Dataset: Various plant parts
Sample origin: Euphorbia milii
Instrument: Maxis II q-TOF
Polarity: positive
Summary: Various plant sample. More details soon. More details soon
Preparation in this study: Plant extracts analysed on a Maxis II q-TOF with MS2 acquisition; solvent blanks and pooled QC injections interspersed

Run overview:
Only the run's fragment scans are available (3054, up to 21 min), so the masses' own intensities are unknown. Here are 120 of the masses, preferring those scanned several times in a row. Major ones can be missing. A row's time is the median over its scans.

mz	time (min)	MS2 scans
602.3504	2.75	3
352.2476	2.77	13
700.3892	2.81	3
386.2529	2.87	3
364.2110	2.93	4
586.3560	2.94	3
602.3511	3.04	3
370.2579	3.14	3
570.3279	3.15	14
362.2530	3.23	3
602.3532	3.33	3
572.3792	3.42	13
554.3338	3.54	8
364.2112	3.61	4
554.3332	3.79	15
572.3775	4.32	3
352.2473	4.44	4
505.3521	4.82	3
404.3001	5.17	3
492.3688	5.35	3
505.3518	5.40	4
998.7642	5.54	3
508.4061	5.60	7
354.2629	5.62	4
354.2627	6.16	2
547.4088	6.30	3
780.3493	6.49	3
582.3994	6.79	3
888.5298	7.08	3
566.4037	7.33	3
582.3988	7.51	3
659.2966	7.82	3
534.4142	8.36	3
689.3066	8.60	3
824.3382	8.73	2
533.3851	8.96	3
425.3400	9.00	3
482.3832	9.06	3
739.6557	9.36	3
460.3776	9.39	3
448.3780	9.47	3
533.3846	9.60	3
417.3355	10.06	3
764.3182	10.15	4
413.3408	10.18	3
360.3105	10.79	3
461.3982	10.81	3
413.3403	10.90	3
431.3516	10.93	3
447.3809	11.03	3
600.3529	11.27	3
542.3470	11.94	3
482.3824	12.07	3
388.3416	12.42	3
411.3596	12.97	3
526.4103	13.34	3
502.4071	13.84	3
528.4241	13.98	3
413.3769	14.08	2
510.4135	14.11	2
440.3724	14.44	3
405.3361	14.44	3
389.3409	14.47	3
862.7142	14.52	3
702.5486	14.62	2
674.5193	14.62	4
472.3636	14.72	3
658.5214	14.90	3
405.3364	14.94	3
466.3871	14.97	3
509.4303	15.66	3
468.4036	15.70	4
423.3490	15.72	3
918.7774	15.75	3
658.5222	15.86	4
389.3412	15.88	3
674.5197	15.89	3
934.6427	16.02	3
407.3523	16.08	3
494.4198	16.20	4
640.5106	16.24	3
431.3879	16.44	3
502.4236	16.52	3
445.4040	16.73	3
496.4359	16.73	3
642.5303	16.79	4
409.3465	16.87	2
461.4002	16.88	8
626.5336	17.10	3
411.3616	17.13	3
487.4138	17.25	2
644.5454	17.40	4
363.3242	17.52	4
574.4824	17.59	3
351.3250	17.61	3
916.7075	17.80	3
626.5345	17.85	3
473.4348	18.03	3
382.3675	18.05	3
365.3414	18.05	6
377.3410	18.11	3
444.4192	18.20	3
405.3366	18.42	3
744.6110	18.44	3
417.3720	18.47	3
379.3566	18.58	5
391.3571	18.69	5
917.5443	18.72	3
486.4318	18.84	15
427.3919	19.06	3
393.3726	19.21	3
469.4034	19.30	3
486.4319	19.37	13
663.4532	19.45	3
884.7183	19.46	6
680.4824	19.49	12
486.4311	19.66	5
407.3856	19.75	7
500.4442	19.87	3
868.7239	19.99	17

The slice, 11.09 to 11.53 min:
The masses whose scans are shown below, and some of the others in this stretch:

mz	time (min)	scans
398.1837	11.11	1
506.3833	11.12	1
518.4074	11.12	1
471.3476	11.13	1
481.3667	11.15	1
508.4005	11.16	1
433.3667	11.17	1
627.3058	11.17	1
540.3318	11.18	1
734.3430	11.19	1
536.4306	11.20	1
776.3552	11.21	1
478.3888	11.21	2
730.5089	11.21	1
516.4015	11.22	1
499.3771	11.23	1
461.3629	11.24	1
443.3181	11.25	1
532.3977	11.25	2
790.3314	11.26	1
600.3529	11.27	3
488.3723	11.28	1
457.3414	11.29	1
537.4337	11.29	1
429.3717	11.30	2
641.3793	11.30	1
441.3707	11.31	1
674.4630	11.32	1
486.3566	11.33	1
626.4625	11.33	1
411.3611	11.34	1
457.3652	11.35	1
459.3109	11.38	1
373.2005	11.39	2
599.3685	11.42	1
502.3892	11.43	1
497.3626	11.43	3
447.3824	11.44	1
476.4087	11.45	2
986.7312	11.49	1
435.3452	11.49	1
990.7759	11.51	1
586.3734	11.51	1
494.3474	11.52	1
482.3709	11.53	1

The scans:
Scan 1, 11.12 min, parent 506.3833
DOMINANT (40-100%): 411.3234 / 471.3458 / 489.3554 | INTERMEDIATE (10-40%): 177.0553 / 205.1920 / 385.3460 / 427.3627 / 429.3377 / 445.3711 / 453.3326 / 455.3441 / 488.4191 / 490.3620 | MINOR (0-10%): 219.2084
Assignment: Ion formula probably C30H52NO5+. Confidence 0.81.
Peak formulas, by exact mass: m/z 177.0553 C10H9O3+ | m/z 219.2084 C16H27+ | m/z 385.3460 C27H45O+ | m/z 411.3234 C28H43O2+ | m/z 429.3377 C28H45O3+ | m/z 445.3711 C29H49O3+ | m/z 453.3326 C30H45O3+ | m/z 471.3458 C30H47O4+ | m/z 489.3554 C30H49O5+

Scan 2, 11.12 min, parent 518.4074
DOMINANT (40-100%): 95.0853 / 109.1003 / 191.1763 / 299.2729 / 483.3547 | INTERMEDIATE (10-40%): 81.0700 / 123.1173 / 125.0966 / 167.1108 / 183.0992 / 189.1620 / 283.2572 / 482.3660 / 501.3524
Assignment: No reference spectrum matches. No formula scored well. Low-mass fragments fit 123.1173 C9H15+.

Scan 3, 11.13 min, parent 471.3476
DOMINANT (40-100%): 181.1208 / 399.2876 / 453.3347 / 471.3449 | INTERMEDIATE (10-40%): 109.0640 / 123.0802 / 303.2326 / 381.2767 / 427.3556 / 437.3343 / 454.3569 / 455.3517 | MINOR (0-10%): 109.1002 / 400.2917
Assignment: Ion formula probably C30H47O4+. Confidence 0.63.
Peak formulas, by exact mass: m/z 109.0640 C7H9O+ | m/z 109.1002 C8H13+ | m/z 123.0802 C8H11O+ | m/z 181.1208 C11H17O2+ | m/z 303.2326 C20H31O2+ | m/z 381.2767 C26H37O2+ | m/z 399.2876 C26H39O3+ | m/z 427.3556 C29H47O2+ | m/z 453.3347 C30H45O3+ | m/z 471.3449 precursor

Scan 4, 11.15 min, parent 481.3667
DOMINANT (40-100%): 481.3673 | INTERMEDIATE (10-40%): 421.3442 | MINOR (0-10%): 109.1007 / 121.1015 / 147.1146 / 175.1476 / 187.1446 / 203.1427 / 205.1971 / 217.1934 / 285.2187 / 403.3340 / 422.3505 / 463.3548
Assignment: Ion formula C32H49O3+; adduct and structure open. Confidence 0.95.
Peak formulas, by exact mass: m/z 109.1007 C8H13+ | m/z 175.1476 C13H19+ | m/z 203.1427 C14H19O+ | m/z 205.1971 C15H25+ | m/z 217.1934 C16H25+ | m/z 285.2187 C20H29O+ | m/z 403.3340 C30H43+ | m/z 421.3442 C30H45O+ | m/z 463.3548 C32H47O2+ | m/z 481.3673 precursor

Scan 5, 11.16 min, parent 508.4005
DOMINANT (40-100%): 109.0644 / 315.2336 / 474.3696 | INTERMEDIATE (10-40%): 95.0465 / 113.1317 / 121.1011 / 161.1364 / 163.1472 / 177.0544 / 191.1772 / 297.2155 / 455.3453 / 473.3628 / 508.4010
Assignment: Ion formula probably C30H54NO5+. Confidence 0.54.
Peak formulas, by exact mass: m/z 109.0644 C7H9O+ | m/z 113.1317 C8H17+ | m/z 163.1472 C12H19+ | m/z 177.0544 C10H9O3+ | m/z 191.1772 C14H23+ | m/z 473.3628 C30H49O4+ | m/z 508.4010 precursor

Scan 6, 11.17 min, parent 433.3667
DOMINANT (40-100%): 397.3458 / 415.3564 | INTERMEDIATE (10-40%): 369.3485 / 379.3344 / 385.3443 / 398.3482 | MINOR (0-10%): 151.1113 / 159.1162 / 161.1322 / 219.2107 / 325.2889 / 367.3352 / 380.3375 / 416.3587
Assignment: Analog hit: cholestan-6-oxo-3,5-diol (LMST01010126) | CC(C)CCCC(C)C1CCC2C3CC(=O)C4(O)CC(O)CCC4(C)C3CCC12C | [M+H]+ | delta +14.0157 | +CH2. So [M+H]+ of C28H48O3. Treat the relationship as a lead only.
Peak formulas, by exact mass: m/z 159.1162 C12H15+ | m/z 219.2107 C16H27+ | m/z 369.3485 C27H45+ | m/z 379.3344 C28H43+ | m/z 397.3458 C28H45O+ | m/z 415.3564 C28H47O2+

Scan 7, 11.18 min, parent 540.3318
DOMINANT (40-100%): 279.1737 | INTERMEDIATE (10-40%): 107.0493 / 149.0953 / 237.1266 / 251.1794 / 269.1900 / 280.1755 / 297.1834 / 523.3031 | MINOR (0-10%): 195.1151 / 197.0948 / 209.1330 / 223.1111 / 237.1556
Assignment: Likely formula C32H42O6 ([M+NH4]+, ion C32H46NO6+). Confidence 0.98. Class: Prenol lipids.
Peak formulas, by exact mass: m/z 107.0493 C7H7O+ | m/z 149.0953 C10H13O+ | m/z 195.1151 C15H15+ | m/z 197.0948 C14H13O+ | m/z 209.1330 C16H17+ | m/z 237.1266 C17H17O+ | m/z 251.1794 C19H23+ | m/z 269.1900 C19H25O+ | m/z 279.1737 C20H23O+ | m/z 297.1834 C20H25O2+ | m/z 523.3031 C32H43O6+

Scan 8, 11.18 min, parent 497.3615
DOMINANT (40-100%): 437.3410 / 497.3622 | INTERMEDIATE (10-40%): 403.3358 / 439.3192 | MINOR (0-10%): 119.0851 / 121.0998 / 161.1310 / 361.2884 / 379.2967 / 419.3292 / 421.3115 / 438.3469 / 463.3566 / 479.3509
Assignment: Ion formula C32H49O4+; adduct and structure open. Confidence 1.00.
Peak formulas, by exact mass: m/z 119.0851 C9H11+ | m/z 361.2884 C27H37+ | m/z 379.2967 C27H39O+ | m/z 403.3358 C30H43+ | m/z 419.3292 C30H43O+ | m/z 421.3115 C29H41O2+ | m/z 437.3410 C30H45O2+ | m/z 439.3192 C29H43O3+ | m/z 479.3509 C32H47O3+ | m/z 497.3622 precursor

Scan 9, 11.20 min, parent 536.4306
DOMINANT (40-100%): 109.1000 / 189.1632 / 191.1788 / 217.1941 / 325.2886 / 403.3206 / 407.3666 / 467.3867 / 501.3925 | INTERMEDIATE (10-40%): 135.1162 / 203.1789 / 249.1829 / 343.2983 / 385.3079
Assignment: Tentatively Aglaiabbreviatin F, CC(=O)OC1CCC2(C)C(CCC3(C)C2CCC2C(C(C)(O)CC=CC(C)(C)OO)CCC23C)C1(C)C or a related isomer (C32H54O5, [M+NH4]+). Confidence 0.51. Class: Prenol lipids.
Peak formulas, by exact mass: m/z 109.1000 C8H13+ | m/z 135.1162 C10H15+ | m/z 189.1632 C14H21+ | m/z 191.1788 C14H23+ | m/z 203.1789 C15H23+ | m/z 217.1941 C16H25+ | m/z 249.1829 C16H25O2+ | m/z 343.2983 C24H39O+ | m/z 403.3206 C26H43O3+ | m/z 407.3666 C30H47+ | m/z 501.3925 C32H53O4+
Structure candidates for C32H54O5 [M+NH4]+, most likely first: Aglaiabbreviatin F, CC(=O)OC1CCC2(C)C(CCC3(C)C2CCC2C(C(C)(O)CC=CC(C)(C)OO)CCC23C)C1(C)C, p=0.33 | something else, p=0.67

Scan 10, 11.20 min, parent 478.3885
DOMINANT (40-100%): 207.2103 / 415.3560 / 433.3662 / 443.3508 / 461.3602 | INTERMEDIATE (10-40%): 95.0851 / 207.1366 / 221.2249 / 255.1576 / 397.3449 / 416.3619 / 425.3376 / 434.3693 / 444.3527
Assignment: Likely formula C29H48O4 ([M+NH4]+, ion C29H52NO4+). Confidence 0.86.
Peak formulas, by exact mass: m/z 95.0851 C7H11+ | m/z 207.1366 C13H19O2+ | m/z 207.2103 C15H27+ | m/z 221.2249 C16H29+ | m/z 255.1576 C14H23O4+ | m/z 397.3449 C28H45O+ | m/z 415.3560 C28H47O2+ | m/z 425.3376 C29H45O2+ | m/z 433.3662 C28H49O3+ | m/z 443.3508 C29H47O3+ | m/z 461.3602 C29H49O4+

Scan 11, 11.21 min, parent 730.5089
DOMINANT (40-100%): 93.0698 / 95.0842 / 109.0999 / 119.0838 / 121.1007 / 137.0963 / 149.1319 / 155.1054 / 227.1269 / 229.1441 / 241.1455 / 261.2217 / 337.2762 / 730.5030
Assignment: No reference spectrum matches. No formula scored well.

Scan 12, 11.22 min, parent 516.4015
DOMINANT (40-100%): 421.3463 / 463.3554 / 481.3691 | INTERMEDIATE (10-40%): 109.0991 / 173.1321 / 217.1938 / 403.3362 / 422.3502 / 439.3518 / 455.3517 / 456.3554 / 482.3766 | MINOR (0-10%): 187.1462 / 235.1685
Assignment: Likely formula C32H50O4 ([M+NH4]+, ion C32H54NO4+). Confidence 0.97.
Peak formulas, by exact mass: m/z 109.0991 C8H13+ | m/z 173.1321 C13H17+ | m/z 187.1462 C14H19+ | m/z 217.1938 C16H25+ | m/z 235.1685 C15H23O2+ | m/z 403.3362 C30H43+ | m/z 421.3463 C30H45O+ | m/z 439.3518 C30H47O2+ | m/z 455.3517 C30H47O3+ | m/z 463.3554 C32H47O2+ | m/z 481.3691 C32H49O3+

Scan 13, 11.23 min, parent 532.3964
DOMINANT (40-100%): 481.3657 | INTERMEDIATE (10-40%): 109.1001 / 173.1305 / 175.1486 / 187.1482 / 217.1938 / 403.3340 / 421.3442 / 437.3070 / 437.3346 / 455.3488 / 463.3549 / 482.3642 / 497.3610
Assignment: Ion formula C32H54NO5+; adduct and structure open. Confidence 0.91.
Peak formulas, by exact mass: m/z 109.1001 C8H13+ | m/z 173.1305 C13H17+ | m/z 175.1486 C13H19+ | m/z 187.1482 C14H19+ | m/z 217.1938 C16H25+ | m/z 403.3340 C30H43+ | m/z 421.3442 C30H45O+ | m/z 437.3070 C29H41O3+ | m/z 455.3488 C30H47O3+ | m/z 482.3642 C31H48NO3+ | m/z 497.3610 C32H49O4+

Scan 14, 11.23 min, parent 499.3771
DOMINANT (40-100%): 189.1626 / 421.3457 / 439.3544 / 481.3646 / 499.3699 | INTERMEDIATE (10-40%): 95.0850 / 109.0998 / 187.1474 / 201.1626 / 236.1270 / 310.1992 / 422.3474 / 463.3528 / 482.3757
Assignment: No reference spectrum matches. Candidate ion formulas, none certain: C27H51N2O6+ 0.41. Losses from the precursor: H2O to 481.3646, 2 H2O to 463.3528, C2H4O2 to 439.3544.

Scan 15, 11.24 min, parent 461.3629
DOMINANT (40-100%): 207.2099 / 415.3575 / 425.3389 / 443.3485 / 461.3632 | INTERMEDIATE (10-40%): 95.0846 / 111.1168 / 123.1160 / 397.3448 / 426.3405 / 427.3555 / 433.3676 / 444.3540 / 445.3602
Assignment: Appears at about the same time as scan 10, and together they fit one molecule, C29H48O4, as [M+NH4]+ there and [M+H]+ here. So this ion is probably C29H49O4+.
Peak formulas, by exact mass: m/z 95.0846 C7H11+ | m/z 111.1168 C8H15+ | m/z 123.1160 C9H15+ | m/z 207.2099 C15H27+ | m/z 397.3448 C28H45O+ | m/z 415.3575 C28H47O2+ | m/z 425.3389 C29H45O2+ | m/z 433.3676 C28H49O3+ | m/z 443.3485 C29H47O3+ | m/z 461.3632 precursor

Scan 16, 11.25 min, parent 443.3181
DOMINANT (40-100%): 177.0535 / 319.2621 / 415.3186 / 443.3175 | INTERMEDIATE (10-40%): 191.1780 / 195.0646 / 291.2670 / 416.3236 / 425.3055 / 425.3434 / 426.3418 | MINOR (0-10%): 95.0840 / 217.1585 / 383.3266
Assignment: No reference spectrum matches. Candidate ion formulas, none certain: C28H43O4+ 0.80. Under C28H43O4+: fragment formulas: 425.3055 C28H41O3+, 415.3186 C27H43O3+, 319.2621 C21H35O2+, 291.2670 C20H35O+, 217.1585 C15H21O+, 195.0646 C10H11O4+, 191.1780 C14H23+, 177.0535 C10H9O3+, 95.0840 C7H11+. Losses from the precursor: H2O to 425.3055.

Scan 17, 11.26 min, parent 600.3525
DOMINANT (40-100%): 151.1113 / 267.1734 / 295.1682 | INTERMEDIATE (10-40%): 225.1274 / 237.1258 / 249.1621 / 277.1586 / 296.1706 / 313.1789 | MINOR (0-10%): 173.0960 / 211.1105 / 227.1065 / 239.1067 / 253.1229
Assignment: Likely formula C34H46O8 ([M+NH4]+, ion C34H50NO8+). Confidence 0.97. Class: Prenol lipids.
Peak formulas, by exact mass: m/z 151.1113 C10H15O+ | m/z 173.0960 C12H13O+ | m/z 211.1105 C15H15O+ | m/z 225.1274 C16H17O+ | m/z 227.1065 C15H15O2+ | m/z 237.1258 C17H17O+ | m/z 239.1067 C16H15O2+ | m/z 249.1621 C19H21+ | m/z 253.1229 C17H17O2+ | m/z 267.1734 C19H23O+ | m/z 277.1586 C20H21O+ | m/z 295.1682 C20H23O2+ | m/z 313.1789 C20H25O3+

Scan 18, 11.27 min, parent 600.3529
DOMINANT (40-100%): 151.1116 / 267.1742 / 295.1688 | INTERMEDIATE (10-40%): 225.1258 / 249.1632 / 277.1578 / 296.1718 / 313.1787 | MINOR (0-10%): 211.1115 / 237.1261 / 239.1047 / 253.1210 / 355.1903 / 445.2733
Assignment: Likely formula C34H46O8 ([M+NH4]+, ion C34H50NO8+). Confidence 0.98. Class: Prenol lipids.
Peak formulas, by exact mass: m/z 151.1116 C10H15O+ | m/z 211.1115 C15H15O+ | m/z 225.1258 C16H17O+ | m/z 237.1261 C17H17O+ | m/z 239.1047 C16H15O2+ | m/z 249.1632 C19H21+ | m/z 253.1210 C17H17O2+ | m/z 267.1742 C19H23O+ | m/z 277.1578 C20H21O+ | m/z 295.1688 C20H23O2+ | m/z 313.1787 C20H25O3+ | m/z 355.1903 C22H27O4+ | m/z 445.2733 C23H41O8+

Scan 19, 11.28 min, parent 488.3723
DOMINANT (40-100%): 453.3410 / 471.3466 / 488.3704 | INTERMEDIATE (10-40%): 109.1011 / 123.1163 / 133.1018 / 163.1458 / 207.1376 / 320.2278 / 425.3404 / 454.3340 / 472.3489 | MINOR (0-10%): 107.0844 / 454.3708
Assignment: Likely formula C30H46O4 ([M+NH4]+, ion C30H50NO4+). Confidence 0.92.
Peak formulas, by exact mass: m/z 107.0844 C8H11+ | m/z 109.1011 C8H13+ | m/z 123.1163 C9H15+ | m/z 163.1458 C12H19+ | m/z 207.1376 C13H19O2+ | m/z 425.3404 C29H45O2+ | m/z 454.3340 C29H44NO3+ | m/z 471.3466 C30H47O4+ | m/z 488.3704 precursor

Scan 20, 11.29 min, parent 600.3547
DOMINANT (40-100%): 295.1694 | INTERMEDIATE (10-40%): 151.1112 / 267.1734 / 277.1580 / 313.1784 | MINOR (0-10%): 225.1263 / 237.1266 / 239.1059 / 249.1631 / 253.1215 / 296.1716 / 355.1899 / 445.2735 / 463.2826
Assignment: Likely formula C34H46O8 ([M+NH4]+, ion C34H50NO8+). Confidence 0.98. Class: Prenol lipids.
Peak formulas, by exact mass: m/z 151.1112 C10H15O+ | m/z 225.1263 C16H17O+ | m/z 237.1266 C17H17O+ | m/z 239.1059 C16H15O2+ | m/z 249.1631 C19H21+ | m/z 253.1215 C17H17O2+ | m/z 267.1734 C19H23O+ | m/z 277.1580 C20H21O+ | m/z 295.1694 C20H23O2+ | m/z 313.1784 C20H25O3+ | m/z 355.1899 C22H27O4+ | m/z 445.2735 C23H41O8+ | m/z 463.2826 C30H39O4+

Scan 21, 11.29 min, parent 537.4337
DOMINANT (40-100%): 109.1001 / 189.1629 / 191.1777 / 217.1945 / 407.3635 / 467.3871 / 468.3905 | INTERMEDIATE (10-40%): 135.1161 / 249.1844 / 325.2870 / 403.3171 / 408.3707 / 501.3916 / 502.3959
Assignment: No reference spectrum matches. No formula scored well. Losses from the precursor: H2O + NH3 to 502.3959.

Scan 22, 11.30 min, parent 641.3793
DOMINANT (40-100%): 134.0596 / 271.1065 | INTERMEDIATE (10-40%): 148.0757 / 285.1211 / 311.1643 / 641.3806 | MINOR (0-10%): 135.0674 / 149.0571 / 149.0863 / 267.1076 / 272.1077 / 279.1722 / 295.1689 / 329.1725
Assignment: Ion formula probably C36H53N2O8+. This ion alone may not settle the call. Confidence 0.88.
Peak formulas, by exact mass: m/z 134.0596 C8H8NO+ | m/z 148.0757 C9H10NO+ | m/z 149.0571 C4H9N2O4+ | m/z 267.1076 C10H19O8+ | m/z 271.1065 C15H15N2O3+ | m/z 285.1211 C16H17N2O3+ | m/z 295.1689 C20H23O2+ | m/z 311.1643 C20H23O3+ | m/z 641.3806 precursor

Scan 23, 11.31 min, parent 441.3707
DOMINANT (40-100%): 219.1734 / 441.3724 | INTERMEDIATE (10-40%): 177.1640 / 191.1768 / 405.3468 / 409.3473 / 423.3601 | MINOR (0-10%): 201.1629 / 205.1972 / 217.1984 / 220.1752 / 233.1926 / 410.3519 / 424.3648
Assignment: Likely formula C30H48O2 ([M+H]+, ion C30H49O2+). Confidence 0.94.
Peak formulas, by exact mass: m/z 177.1640 C13H21+ | m/z 191.1768 C14H23+ | m/z 201.1629 C15H21+ | m/z 219.1734 C15H23O+ | m/z 405.3468 C30H45+ | m/z 409.3473 C29H45O+ | m/z 423.3601 C30H47O+ | m/z 441.3724 precursor

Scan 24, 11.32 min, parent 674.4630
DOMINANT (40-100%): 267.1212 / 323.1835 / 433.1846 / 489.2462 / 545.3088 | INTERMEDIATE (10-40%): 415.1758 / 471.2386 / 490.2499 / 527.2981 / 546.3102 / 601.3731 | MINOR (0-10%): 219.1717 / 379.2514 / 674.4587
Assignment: Tentatively CC(C)(C)c1cc(CCC(=O)OCC(CO)(CO)COC(=O)CCc2cc(C(C)(C)C)c(O)c(C(C)(C)C)c2)cc(C(C)(C)C)c1O or a related isomer (C39H60O8, [M+NH4]+). Confidence 0.52. Class: Benzene and substituted derivatives.
Peak formulas, by exact mass: m/z 219.1717 C15H23O+ | m/z 267.1212 C14H19O5+ | m/z 323.1835 C18H27O5+ | m/z 433.1846 C23H29O8+ | m/z 489.2462 C27H37O8+ | m/z 545.3088 C31H45O8+ | m/z 601.3731 C35H53O8+ | m/z 674.4587 precursor
Structure candidates for C39H60O8 [M+NH4]+, most likely first: CC(C)(C)c1cc(CCC(=O)OCC(CO)(CO)COC(=O)CCc2cc(C(C)(C)C)c(O)c(C(C)(C)C)c2)cc(C(C)(C)C)c1O, p=0.43 | something else, p=0.57

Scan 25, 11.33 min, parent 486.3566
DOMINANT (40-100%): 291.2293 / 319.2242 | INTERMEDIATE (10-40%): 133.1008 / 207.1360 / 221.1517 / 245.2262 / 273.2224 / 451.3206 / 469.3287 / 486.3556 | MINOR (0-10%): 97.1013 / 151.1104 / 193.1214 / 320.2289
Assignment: Ion formula probably C30H48NO4+. This scan alone may not settle the call. Confidence 0.59.
Peak formulas, by exact mass: m/z 97.1013 C7H13+ | m/z 151.1104 C10H15O+ | m/z 193.1214 C12H17O2+ | m/z 207.1360 C13H19O2+ | m/z 221.1517 C14H21O2+ | m/z 245.2262 C18H29+ | m/z 273.2224 C19H29O+ | m/z 291.2293 C19H31O2+ | m/z 319.2242 C20H31O3+ | m/z 451.3206 C30H43O3+ | m/z 469.3287 C30H45O4+ | m/z 486.3556 precursor
Structure candidates for C30H44O4 [M+NH4]+, most likely first: ganoderic acid TR 1, CC(=CCCC(C)C1CC(O)C2(C)C3=CCC4C(C)(C)C(=O)CCC4(C)C3=CCC12C)C(=O)O, p=0.11 | something else, p=0.89

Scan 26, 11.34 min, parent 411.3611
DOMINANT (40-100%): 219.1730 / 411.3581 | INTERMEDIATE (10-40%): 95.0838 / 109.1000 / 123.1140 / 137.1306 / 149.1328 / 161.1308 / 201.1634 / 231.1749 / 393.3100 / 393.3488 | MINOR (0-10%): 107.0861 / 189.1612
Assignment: Likely formula C29H46O ([M+H]+, ion C29H47O+). Confidence 0.71.
Peak formulas, by exact mass: m/z 95.0838 C7H11+ | m/z 107.0861 C8H11+ | m/z 109.1000 C8H13+ | m/z 137.1306 C10H17+ | m/z 189.1612 C14H21+ | m/z 201.1634 C15H21+ | m/z 219.1730 C15H23O+ | m/z 231.1749 C16H23O+ | m/z 393.3488 C29H45+ | m/z 411.3581 precursor

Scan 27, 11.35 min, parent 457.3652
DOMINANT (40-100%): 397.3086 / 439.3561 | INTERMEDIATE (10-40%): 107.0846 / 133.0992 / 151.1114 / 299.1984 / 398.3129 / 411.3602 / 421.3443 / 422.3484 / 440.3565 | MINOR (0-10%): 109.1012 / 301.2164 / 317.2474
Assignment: Ion formula C30H49O3+; adduct and structure open. Confidence 0.96.
Peak formulas, by exact mass: m/z 107.0846 C8H11+ | m/z 109.1012 C8H13+ | m/z 151.1114 C10H15O+ | m/z 299.1984 C20H27O2+ | m/z 301.2164 C20H29O2+ | m/z 317.2474 C21H33O2+ | m/z 397.3086 C27H41O2+ | m/z 411.3602 C29H47O+ | m/z 421.3443 C30H45O+ | m/z 439.3561 C30H47O2+

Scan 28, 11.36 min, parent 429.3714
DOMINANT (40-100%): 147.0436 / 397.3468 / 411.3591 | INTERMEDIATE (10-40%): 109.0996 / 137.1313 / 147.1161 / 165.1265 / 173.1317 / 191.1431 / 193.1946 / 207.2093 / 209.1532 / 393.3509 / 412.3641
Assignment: Likely formula C29H48O2 ([M+H]+, ion C29H49O2+). This scan alone may not settle the call. Confidence 0.86.
Peak formulas, by exact mass: m/z 109.0996 C8H13+ | m/z 137.1313 C10H17+ | m/z 147.0436 C9H7O2+ | m/z 147.1161 C11H15+ | m/z 165.1265 C11H17O+ | m/z 173.1317 C13H17+ | m/z 191.1431 C13H19O+ | m/z 193.1946 C14H25+ | m/z 207.2093 C15H27+ | m/z 209.1532 C13H21O2+ | m/z 393.3509 C29H45+ | m/z 397.3468 C28H45O+ | m/z 411.3591 C29H47O+

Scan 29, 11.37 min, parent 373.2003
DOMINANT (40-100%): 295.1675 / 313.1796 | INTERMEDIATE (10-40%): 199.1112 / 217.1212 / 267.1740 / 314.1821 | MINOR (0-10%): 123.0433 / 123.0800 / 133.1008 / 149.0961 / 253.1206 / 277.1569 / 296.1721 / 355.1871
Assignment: Likely formula C22H28O5 ([M+H]+, ion C22H29O5+). Confidence 0.83.
Peak formulas, by exact mass: m/z 123.0433 C7H7O2+ | m/z 123.0800 C8H11O+ | m/z 149.0961 C10H13O+ | m/z 199.1112 C14H15O+ | m/z 217.1212 C14H17O2+ | m/z 253.1206 C17H17O2+ | m/z 267.1740 C19H23O+ | m/z 277.1569 C20H21O+ | m/z 295.1675 C20H23O2+ | m/z 313.1796 C20H25O3+ | m/z 355.1871 C22H27O4+

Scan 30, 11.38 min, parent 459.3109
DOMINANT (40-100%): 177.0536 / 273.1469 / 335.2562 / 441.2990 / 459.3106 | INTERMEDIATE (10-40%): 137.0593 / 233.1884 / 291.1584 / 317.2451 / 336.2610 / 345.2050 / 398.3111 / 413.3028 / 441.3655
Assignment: Ion formula probably C28H43O5+. Confidence 0.86.
Peak formulas, by exact mass: m/z 137.0593 C8H9O2+ | m/z 177.0536 C10H9O3+ | m/z 233.1884 C16H25O+ | m/z 273.1469 C17H21O3+ | m/z 291.1584 C17H23O4+ | m/z 317.2451 C21H33O2+ | m/z 335.2562 C21H35O3+ | m/z 345.2050 C21H29O4+ | m/z 413.3028 C27H41O3+ | m/z 441.2990 C28H41O4+ | m/z 459.3106 precursor

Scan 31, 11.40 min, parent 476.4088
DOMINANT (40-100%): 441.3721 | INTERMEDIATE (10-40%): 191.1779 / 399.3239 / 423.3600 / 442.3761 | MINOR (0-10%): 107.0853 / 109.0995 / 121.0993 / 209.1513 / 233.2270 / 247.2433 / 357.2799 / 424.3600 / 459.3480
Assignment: Likely formula C30H50O3 ([M+NH4]+, ion C30H54NO3+). Confidence 0.98.
Peak formulas, by exact mass: m/z 107.0853 C8H11+ | m/z 109.0995 C8H13+ | m/z 191.1779 C14H23+ | m/z 209.1513 C13H21O2+ | m/z 233.2270 C17H29+ | m/z 247.2433 C18H31+ | m/z 399.3239 C27H43O2+ | m/z 423.3600 C30H47O+ | m/z 424.3600 C29H46NO+ | m/z 441.3721 C30H49O2+

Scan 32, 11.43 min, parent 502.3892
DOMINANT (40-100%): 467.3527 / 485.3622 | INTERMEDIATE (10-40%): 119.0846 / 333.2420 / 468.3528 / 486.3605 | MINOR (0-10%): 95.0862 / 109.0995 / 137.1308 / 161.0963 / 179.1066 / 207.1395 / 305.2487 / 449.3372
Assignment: Likely formula C31H48O4 ([M+NH4]+, ion C31H52NO4+). Confidence 0.95.
Peak formulas, by exact mass: m/z 95.0862 C7H11+ | m/z 109.0995 C8H13+ | m/z 119.0846 C9H11+ | m/z 137.1308 C10H17+ | m/z 161.0963 C11H13O+ | m/z 179.1066 C11H15O2+ | m/z 207.1395 C13H19O2+ | m/z 305.2487 C20H33O2+ | m/z 333.2420 C21H33O3+ | m/z 449.3372 C31H45O2+ | m/z 467.3527 C31H47O3+ | m/z 485.3622 C31H49O4+ | m/z 486.3605 C30H48NO4+

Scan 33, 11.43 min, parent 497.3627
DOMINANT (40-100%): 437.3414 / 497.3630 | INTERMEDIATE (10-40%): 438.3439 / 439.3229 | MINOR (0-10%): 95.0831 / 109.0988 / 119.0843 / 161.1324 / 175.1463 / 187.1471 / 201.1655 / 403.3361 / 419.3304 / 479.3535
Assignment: Ion formula C32H49O4+; adduct and structure open. Confidence 1.00.
Peak formulas, by exact mass: m/z 119.0843 C9H11+ | m/z 175.1463 C13H19+ | m/z 187.1471 C14H19+ | m/z 201.1655 C15H21+ | m/z 403.3361 C30H43+ | m/z 419.3304 C30H43O+ | m/z 437.3414 C30H45O2+ | m/z 439.3229 C29H43O3+ | m/z 479.3535 C32H47O3+ | m/z 497.3630 precursor

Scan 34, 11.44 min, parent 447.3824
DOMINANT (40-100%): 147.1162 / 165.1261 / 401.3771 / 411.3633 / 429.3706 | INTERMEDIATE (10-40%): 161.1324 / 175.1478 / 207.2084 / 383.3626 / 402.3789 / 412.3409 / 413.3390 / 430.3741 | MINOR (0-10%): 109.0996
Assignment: Ion formula probably C29H51O3+. This ion alone may not settle the call. Confidence 0.89.
Peak formulas, by exact mass: m/z 109.0996 C8H13+ | m/z 147.1162 C11H15+ | m/z 165.1261 C11H17O+ | m/z 175.1478 C13H19+ | m/z 207.2084 C15H27+ | m/z 383.3626 C28H47+ | m/z 401.3771 C28H49O+ | m/z 411.3633 C29H47O+ | m/z 413.3390 C28H45O2+ | m/z 429.3706 C29H49O2+

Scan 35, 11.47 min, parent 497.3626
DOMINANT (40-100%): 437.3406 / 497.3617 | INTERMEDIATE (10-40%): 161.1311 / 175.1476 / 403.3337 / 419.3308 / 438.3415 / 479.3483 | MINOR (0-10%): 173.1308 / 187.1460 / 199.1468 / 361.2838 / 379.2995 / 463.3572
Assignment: Ion formula C32H49O4+; adduct and structure open. Confidence 1.00.
Peak formulas, by exact mass: m/z 173.1308 C13H17+ | m/z 175.1476 C13H19+ | m/z 187.1460 C14H19+ | m/z 199.1468 C15H19+ | m/z 379.2995 C27H39O+ | m/z 403.3337 C30H43+ | m/z 419.3308 C30H43O+ | m/z 437.3406 C30H45O2+ | m/z 479.3483 C32H47O3+ | m/z 497.3617 precursor

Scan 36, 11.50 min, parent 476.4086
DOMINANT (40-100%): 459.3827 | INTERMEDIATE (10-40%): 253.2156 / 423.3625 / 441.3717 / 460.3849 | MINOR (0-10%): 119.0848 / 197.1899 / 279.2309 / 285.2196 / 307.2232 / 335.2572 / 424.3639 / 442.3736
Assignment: Ion formula C30H54NO3+; adduct and structure open. Confidence 1.00.
Peak formulas, by exact mass: m/z 253.2156 C16H29O2+ | m/z 423.3625 C30H47O+ | m/z 441.3717 C30H49O2+ | m/z 459.3827 C30H51O3+

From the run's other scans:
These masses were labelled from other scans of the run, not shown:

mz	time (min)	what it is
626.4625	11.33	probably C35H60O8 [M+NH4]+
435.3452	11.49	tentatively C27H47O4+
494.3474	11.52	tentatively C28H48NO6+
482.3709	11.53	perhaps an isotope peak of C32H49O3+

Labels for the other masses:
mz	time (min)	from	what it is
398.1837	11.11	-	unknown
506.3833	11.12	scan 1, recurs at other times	tentatively C30H52NO5+ (perhaps background, or a peak's tail)
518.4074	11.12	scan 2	unknown
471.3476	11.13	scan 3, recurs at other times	tentatively C30H47O4+ (perhaps background, or a peak's tail)
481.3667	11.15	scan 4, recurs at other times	C32H49O3+ (perhaps background, or a peak's tail)
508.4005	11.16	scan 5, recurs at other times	tentatively C30H54NO5+ (perhaps background, or a peak's tail)
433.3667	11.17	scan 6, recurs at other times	probably C28H48O3 [M+H]+ (perhaps background, or a peak's tail)
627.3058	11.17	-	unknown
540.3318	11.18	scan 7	probably C32H42O6 [M+NH4]+
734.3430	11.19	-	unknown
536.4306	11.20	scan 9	tentatively Aglaiabbreviatin F or an isomer, C32H54O5 [M+NH4]+
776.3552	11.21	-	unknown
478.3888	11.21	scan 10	probably C29H48O4 [M+NH4]+
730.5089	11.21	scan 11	unknown
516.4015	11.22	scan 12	probably C32H50O4 [M+NH4]+
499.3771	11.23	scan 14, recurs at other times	unknown (perhaps background, or a peak's tail)
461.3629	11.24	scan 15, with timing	probably [M+H]+ of the molecule that gives 478.3888 (C29H48O4)
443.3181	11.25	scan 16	unknown
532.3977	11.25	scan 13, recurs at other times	C32H54NO5+ (perhaps background, or a peak's tail)
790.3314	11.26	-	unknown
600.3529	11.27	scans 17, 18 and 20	probably C34H46O8 [M+NH4]+
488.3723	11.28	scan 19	probably C30H46O4 [M+NH4]+
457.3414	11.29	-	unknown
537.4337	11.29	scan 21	unknown
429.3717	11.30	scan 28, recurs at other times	probably C29H48O2 [M+H]+ (perhaps background, or a peak's tail)
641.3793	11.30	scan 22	tentatively C36H53N2O8+
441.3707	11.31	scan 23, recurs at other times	probably C30H48O2 [M+H]+ (perhaps background, or a peak's tail)
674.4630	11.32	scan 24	tentatively CC(C)(C)c1cc(CCC(=O)OCC(CO)(CO)COC(=O)CCc2cc(C(C)(C)C)c(O)c(C(C)(C)C)c2)cc(C(C)(C)C)c1O or an isomer, C39H60O8 [M+NH4]+, usually a lab contaminant
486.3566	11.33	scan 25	tentatively C30H48NO4+
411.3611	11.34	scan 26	probably C29H46O [M+H]+
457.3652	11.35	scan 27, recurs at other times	C30H49O3+ (perhaps background, or a peak's tail)
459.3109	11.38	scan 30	tentatively C28H43O5+
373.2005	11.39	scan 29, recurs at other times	probably C22H28O5 [M+H]+ (perhaps background, or a peak's tail)
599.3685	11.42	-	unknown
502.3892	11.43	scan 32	probably C31H48O4 [M+NH4]+
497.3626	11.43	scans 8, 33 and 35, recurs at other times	C32H49O4+ (perhaps background, or a peak's tail)
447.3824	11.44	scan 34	tentatively C29H51O3+
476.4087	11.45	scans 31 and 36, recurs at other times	probably C30H50O3 [M+NH4]+ (perhaps background, or a peak's tail)
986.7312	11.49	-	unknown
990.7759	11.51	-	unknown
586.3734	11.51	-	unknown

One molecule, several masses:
- At 11.21 min, 2 masses probably come from one molecule, C29H48O4: 478.3888 [M+NH4]+ and 461.3629 [M+H]+.